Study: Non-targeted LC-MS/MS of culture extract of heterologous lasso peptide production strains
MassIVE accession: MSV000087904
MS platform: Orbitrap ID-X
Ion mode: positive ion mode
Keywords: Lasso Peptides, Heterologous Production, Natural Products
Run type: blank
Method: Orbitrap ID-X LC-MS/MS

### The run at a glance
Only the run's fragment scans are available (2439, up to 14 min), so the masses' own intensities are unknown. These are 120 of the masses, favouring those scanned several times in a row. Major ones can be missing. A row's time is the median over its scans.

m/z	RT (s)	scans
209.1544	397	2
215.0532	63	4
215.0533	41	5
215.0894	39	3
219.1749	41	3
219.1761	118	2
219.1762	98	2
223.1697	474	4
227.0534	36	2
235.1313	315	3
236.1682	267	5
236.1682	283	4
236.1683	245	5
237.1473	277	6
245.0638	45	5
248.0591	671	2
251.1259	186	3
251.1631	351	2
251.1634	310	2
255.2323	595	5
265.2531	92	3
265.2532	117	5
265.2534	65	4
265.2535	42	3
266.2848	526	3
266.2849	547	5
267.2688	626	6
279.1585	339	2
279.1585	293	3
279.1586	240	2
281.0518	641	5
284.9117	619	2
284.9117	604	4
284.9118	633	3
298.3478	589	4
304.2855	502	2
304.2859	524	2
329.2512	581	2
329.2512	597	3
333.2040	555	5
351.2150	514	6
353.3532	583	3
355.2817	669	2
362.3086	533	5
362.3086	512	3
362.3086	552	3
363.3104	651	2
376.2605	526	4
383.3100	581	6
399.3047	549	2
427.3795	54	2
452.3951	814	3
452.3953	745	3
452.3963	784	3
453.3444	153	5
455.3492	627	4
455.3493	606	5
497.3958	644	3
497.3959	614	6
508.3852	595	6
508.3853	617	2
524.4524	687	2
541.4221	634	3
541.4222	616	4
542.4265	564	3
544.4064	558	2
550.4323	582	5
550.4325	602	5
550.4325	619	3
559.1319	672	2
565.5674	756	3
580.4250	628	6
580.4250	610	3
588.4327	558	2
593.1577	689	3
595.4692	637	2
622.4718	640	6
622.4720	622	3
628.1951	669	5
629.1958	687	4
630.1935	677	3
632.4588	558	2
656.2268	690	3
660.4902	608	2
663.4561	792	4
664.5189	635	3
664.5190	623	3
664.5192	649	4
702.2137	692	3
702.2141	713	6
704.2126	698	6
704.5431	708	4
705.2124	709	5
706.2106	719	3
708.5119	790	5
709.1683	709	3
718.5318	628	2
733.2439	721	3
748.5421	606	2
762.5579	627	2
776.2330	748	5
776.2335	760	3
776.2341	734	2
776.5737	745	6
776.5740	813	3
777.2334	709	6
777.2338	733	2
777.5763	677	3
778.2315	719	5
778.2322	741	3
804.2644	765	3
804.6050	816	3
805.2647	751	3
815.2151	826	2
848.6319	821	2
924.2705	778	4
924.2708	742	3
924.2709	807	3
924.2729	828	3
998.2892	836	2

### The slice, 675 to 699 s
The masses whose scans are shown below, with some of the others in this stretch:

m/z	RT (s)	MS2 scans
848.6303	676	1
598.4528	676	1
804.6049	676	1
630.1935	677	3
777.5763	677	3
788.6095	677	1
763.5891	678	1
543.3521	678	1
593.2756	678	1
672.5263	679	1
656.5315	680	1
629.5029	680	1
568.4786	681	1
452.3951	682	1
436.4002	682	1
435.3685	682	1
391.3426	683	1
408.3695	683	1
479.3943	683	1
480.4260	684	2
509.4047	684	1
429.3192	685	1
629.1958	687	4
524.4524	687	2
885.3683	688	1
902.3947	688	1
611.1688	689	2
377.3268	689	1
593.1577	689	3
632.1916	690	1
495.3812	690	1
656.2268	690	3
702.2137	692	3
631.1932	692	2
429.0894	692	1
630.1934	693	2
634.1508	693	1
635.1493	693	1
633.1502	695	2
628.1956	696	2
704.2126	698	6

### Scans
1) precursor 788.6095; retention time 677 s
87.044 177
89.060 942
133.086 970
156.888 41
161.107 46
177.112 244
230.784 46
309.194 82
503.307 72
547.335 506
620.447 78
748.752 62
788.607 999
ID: Tentatively CCCCCCCCCCCCCCCCOCCOCCOCCOCCOCCOCCOCCOCCOCCOCCOCCOCCO or a related isomer (C40H82O13, [M+NH4]+). Confidence 0.50.
Ranked candidates for C40H82O13 [M+NH4]+: 0.40 CCCCCCCCCCCCCCCCOCCOCCOCCOCCOCCOCCOCCOCCOCCOCCOCCOCCO; 0.05 CCCCCCCCC(CCCCCC)COCCOCCOCCOCCOCCOCCOCCOCCOCCOCCOCCOCCO; 0.03 CCCCCCCCCCCCC(CC)COCCOCCOCCOCCOCCOCCOCCOCCOCCOCCOCCOCCO; 0.52 none of these
Fragment ions: 788.607 = C40H86NO13+ precursor; 547.335 = C24H51O13+; 503.307 = C22H47O12+; 177.112 = C8H17O4+; 89.060 = C4H9O2+; 87.044 = C4H7O2+

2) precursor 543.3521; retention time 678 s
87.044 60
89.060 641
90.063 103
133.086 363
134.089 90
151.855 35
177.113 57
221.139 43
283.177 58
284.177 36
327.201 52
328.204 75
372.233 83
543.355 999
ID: Fragments with one fitting formula: 89.060 C4H9O2+, 87.044 C4H7O2+. Commonly read as 89.060 (polyethylene glycol unit), though other structures fit. No confident formula. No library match.

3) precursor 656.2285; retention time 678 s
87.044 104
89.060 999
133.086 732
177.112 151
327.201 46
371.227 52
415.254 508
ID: Fragments with one fitting formula: 89.060 C4H9O2+, 87.044 C4H7O2+. Commonly read as 89.060 (polyethylene glycol unit), though other structures fit. No confident formula. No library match.

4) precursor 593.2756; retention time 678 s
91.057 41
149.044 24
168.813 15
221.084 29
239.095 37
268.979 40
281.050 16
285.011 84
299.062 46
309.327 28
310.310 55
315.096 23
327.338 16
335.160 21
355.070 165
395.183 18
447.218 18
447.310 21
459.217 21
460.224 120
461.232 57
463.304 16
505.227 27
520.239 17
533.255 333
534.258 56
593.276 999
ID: Ion formula probably C35H37N4O5+. Confidence 0.53.
Fragment ions: 593.276 = C35H37N4O5+ precursor; 533.255 = C33H33N4O3+ loss of C2H4O2; 460.224 = C27H30N3O4+ loss of C8H7NO; 447.218 = C29H27N4O+ loss of C6H10O4; 355.070 = C21H11N2O4+; 335.160 = C17H23N2O5+; 315.096 = C16H15N2O5+; 239.095 = C15H13NO2+•; 149.044 = C5H9O5+

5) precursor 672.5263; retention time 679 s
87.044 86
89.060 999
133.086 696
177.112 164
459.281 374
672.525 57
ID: C34H74NO11+; most likely C34H70O11 as [M+NH4]+. No structure assigned. Confidence 0.93.
Ranked candidates for C34H70O11 [M+NH4]+: 0.28 CCCCCCCCCCCCCCOCCOCCOCCOCCOCCOCCOCCOCCOCCOCCO; 0.05 CCCCCCCCCCCCC(C)OCCOCCOCCOCCOCCOCCOCCOCCOCCOCCO (in silico); 0.67 none of these
Fragment ions: 672.525 = C34H74NO11+ precursor; 459.281 = C20H43O11+; 177.112 = C8H17O4+; 89.060 = C4H9O2+; 87.044 = C4H7O2+

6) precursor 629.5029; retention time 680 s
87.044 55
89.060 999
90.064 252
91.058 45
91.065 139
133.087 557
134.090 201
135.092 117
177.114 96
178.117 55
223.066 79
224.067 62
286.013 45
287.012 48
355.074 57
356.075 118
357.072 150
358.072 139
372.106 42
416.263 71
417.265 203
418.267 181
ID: Fragments with one fitting formula: 135.092 C8H11N2+, 89.060 C4H9O2+, 87.044 C4H7O2+. Commonly read as 89.060 (polyethylene glycol unit), though other structures fit. No confident formula. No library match.

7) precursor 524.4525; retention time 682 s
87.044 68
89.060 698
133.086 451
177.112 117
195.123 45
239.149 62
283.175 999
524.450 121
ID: C28H62NO7+; most likely C28H58O7 as [M+NH4]+. No structure assigned. Confidence 0.94.
Ranked candidates for C28H58O7 [M+NH4]+: 0.45 CCCCCCCCCCCCCCCCOCCOCCOCCOCCOCCOCCO; 0.04 CCCCCCCCCCCCCCC(C)OCCOCCOCCOCCOCCOCCO (in silico); 0.51 none of these
Fragment ions: 524.450 = C28H62NO7+ precursor; 283.175 = C12H27O7+; 239.149 = C10H23O6+; 195.123 = C8H19O5+; 87.044 = C4H7O2+

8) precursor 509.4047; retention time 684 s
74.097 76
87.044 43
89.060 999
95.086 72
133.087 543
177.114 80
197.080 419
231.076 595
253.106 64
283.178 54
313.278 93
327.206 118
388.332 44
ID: Ion formula probably C27H57O8+. This ion alone may not settle the call. Confidence 0.51.
Fragment ions: 197.080 = C10H13O4+; 95.086 = C7H11+; 87.044 = C4H7O2+

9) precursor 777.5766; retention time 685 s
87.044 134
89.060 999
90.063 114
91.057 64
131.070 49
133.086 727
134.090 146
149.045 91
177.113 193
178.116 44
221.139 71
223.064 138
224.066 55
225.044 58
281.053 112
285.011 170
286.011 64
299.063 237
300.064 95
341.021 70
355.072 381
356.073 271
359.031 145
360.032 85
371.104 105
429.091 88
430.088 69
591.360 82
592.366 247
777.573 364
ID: Fragments with one fitting formula: 89.060 C4H9O2+, 87.044 C4H7O2+. Commonly read as 89.060 (polyethylene glycol unit), though other structures fit. No confident formula. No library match.

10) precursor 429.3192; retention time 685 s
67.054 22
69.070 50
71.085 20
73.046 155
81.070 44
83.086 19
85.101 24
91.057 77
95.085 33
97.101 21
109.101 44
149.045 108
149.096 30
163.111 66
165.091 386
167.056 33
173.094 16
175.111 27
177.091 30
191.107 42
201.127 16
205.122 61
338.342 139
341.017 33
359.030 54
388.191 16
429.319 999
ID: Tentatively Laureth-5, CCCCCCCCCCCCOCCOCCOCCOCCOCCO or a related isomer (C22H46O6, [M+Na]+). This ion alone may not settle the call. Confidence 0.64.
Fragment ions: 429.319 = C22H46NaO6+ precursor; 175.111 = C12H15O+; 167.056 = C5H11O6+; 165.091 = C10H13O2+; 163.111 = C11H15O+; 149.096 = C10H13O+; 149.045 = C5H9O5+; 109.101 = C8H13+; 97.101 = C7H13+; 95.085 = C7H11+; 85.101 = C6H13+; 83.086 = C6H11+; 81.070 = C6H9+; 71.085 = C5H11+; 69.070 = C5H9+; 67.054 = C5H7+

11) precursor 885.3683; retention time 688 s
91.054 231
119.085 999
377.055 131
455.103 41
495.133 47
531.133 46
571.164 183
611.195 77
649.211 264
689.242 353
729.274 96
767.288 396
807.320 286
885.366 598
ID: Tentatively CC(C)(c1ccccc1)c1ccc(OP2(=O)OCC3(CO2)COP(=O)(Oc2ccc(C(C)(C)c4ccccc4)cc2C(C)(C)c2ccccc2)OC3)c(C(C)(C)c2ccccc2)c1 (C53H58O8P2, [M+H]+). Confidence 0.70.
Ranked candidates for C53H58O8P2 [M+H]+: 0.70 CC(C)(c1ccccc1)c1ccc(OP2(=O)OCC3(CO2)COP(=O)(Oc2ccc(C(C)(C)c4ccccc4)cc2C(C)(C)c2ccccc2)OC3)c(C(C)(C)c2ccccc2)c1; 0.30 none of these
Fragment ions: 885.366 = C53H59O8P2+ precursor; 807.320 = C47H53O8P2+ loss of C6H6; 729.274 = C41H47O8P2+ loss of C12H12; 119.085 = C9H11+; 91.054 = C7H7+

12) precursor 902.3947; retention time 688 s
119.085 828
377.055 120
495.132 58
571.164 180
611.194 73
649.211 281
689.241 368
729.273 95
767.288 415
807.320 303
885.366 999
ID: Appears at about the same time as scan 11, and together they fit one molecule, C53H58O8P2, as [M+H]+ there and [M+NH4]+ here. So this ion is probably C53H62NO8P2+.
Fragment ions: 885.366 = C53H59O8P2+ loss of NH3; 807.320 = C47H53O8P2+ loss of C6H9N; 767.288 = C44H49O8P2+ loss of C9H13N; 729.273 = C41H47O8P2+ loss of C12H15N; 689.241 = C38H43O8P2+; 119.085 = C9H11+

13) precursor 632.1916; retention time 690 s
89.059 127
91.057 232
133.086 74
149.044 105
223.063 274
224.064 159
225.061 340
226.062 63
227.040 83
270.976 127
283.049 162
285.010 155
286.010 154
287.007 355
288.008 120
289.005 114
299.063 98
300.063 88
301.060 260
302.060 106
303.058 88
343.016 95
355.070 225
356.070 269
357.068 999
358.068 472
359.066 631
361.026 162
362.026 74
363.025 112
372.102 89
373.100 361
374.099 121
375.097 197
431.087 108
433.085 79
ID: Fragments with one fitting formula: 89.059 C4H9O2+. No confident formula. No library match.

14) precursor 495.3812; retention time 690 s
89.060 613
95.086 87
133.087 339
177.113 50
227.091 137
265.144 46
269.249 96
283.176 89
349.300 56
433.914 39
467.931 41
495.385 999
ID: Fragments with one fitting formula: 95.086 C7H11+, 89.060 C4H9O2+. Commonly read as 89.060 (polyethylene glycol unit), though other structures fit. Candidate ion formulas, none certain: C26H56O6P+, score 0.49. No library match.

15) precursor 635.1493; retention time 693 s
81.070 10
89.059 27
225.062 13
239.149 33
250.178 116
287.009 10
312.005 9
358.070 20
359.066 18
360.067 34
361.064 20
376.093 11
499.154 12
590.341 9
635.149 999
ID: Fragments with one fitting formula: 89.059 C4H9O2+, 81.070 C6H9+. Commonly read as 89.059 (polyethylene glycol unit), though other structures fit. No confident formula. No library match.

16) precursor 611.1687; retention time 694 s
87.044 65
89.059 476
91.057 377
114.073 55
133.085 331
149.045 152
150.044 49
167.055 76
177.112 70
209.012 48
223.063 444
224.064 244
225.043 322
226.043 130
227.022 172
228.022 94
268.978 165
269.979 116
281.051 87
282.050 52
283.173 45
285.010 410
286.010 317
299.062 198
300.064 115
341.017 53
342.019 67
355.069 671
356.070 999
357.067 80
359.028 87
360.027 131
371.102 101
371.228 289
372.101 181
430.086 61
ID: Likely siloxane background ion. A better scan would help confirm this. Confidence 0.93.

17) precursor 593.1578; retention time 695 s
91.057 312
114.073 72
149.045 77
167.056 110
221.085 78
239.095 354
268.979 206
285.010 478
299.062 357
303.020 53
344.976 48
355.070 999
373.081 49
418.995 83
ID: Likely siloxane background ion. Confidence 0.95.

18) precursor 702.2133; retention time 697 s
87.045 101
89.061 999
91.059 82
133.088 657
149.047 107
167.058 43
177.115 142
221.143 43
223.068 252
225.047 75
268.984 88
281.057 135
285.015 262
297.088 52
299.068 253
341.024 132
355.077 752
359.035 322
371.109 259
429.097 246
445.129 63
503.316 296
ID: Likely siloxane background ion. A better scan would help confirm this. Confidence 0.93.

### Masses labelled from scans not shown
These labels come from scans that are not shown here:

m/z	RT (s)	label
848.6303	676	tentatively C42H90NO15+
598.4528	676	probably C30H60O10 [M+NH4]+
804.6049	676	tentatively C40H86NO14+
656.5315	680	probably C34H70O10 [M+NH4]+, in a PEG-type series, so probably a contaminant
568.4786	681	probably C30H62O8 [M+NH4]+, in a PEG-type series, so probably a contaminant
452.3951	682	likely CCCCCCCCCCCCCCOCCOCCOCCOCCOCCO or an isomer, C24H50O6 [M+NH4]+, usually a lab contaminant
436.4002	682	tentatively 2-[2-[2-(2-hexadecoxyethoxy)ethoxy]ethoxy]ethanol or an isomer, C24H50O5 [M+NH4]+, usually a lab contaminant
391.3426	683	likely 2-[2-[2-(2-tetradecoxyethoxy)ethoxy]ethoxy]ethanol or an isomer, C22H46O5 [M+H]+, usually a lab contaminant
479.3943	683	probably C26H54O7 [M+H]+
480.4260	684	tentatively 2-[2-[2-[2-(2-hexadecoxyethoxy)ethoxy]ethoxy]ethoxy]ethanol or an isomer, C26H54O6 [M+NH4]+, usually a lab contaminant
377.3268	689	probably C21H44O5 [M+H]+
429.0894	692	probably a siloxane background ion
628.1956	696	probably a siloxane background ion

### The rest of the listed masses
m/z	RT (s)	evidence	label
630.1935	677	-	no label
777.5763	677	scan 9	no label
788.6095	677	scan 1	tentatively CCCCCCCCCCCCCCCCOCCOCCOCCOCCOCCOCCOCCOCCOCCOCCOCCOCCO or an isomer, C40H82O13 [M+NH4]+, usually a lab contaminant
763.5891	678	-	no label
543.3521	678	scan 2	no label
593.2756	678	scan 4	tentatively C35H37N4O5+
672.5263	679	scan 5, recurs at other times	probably C34H70O11 [M+NH4]+ (perhaps background, or a peak's tail)
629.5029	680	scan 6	no label
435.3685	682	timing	probably [M+H]+ of the molecule that gives 452.3951 (likely CCCCCCCCCCCCCCOCCOCCOCCOCCOCCO or an isomer), usually a lab contaminant
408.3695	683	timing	probably [M+NH4]+ of the molecule that gives 391.3426 (C22H46O5), usually a lab contaminant
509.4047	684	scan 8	tentatively C27H57O8+
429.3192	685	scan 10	tentatively Laureth-5 or an isomer, C22H46O6 [M+Na]+, usually a lab contaminant
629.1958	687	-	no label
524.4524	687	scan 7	probably C28H58O7 [M+NH4]+, in a PEG-type series, so probably a contaminant
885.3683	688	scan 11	tentatively CC(C)(c1ccccc1)c1ccc(OP2(=O)OCC3(CO2)COP(=O)(Oc2ccc(C(C)(C)c4ccccc4)cc2C(C)(C)c2ccccc2)OC3)c(C(C)(C)c2ccccc2)c1, C53H58O8P2 [M+H]+, usually a lab contaminant
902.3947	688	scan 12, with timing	probably [M+NH4]+ of the molecule that gives 885.3683 (C53H58O8P2), usually a lab contaminant
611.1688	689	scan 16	probably a siloxane background ion
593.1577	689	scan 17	probably a siloxane background ion
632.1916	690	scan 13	no label
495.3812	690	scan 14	no label
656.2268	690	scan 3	no label
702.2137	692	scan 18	probably a siloxane background ion
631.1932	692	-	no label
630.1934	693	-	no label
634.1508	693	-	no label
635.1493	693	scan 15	no label
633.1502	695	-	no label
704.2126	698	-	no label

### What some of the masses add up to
- At 682 s, 2 masses probably come from one molecule, likely CCCCCCCCCCCCCCOCCOCCOCCOCCOCCO or an isomer (C24H50O6), usually a lab contaminant: 452.3951 [M+NH4]+ and 435.3685 [M+H]+.
- At 683 s, 2 masses probably come from one molecule, likely 2-[2-[2-(2-tetradecoxyethoxy)ethoxy]ethoxy]ethanol or an isomer (C22H46O5), usually a lab contaminant: 391.3426 [M+H]+ and 408.3695 [M+NH4]+.
- At 688 s, 2 masses probably come from one molecule, tentatively CC(C)(c1ccccc1)c1ccc(OP2(=O)OCC3(CO2)COP(=O)(Oc2ccc(C(C)(C)c4ccccc4)cc2C(C)(C)c2ccccc2)OC3)c(C(C)(C)c2ccccc2)c1 (C53H58O8P2), usually a lab contaminant: 885.3683 [M+H]+ and 902.3947 [M+NH4]+.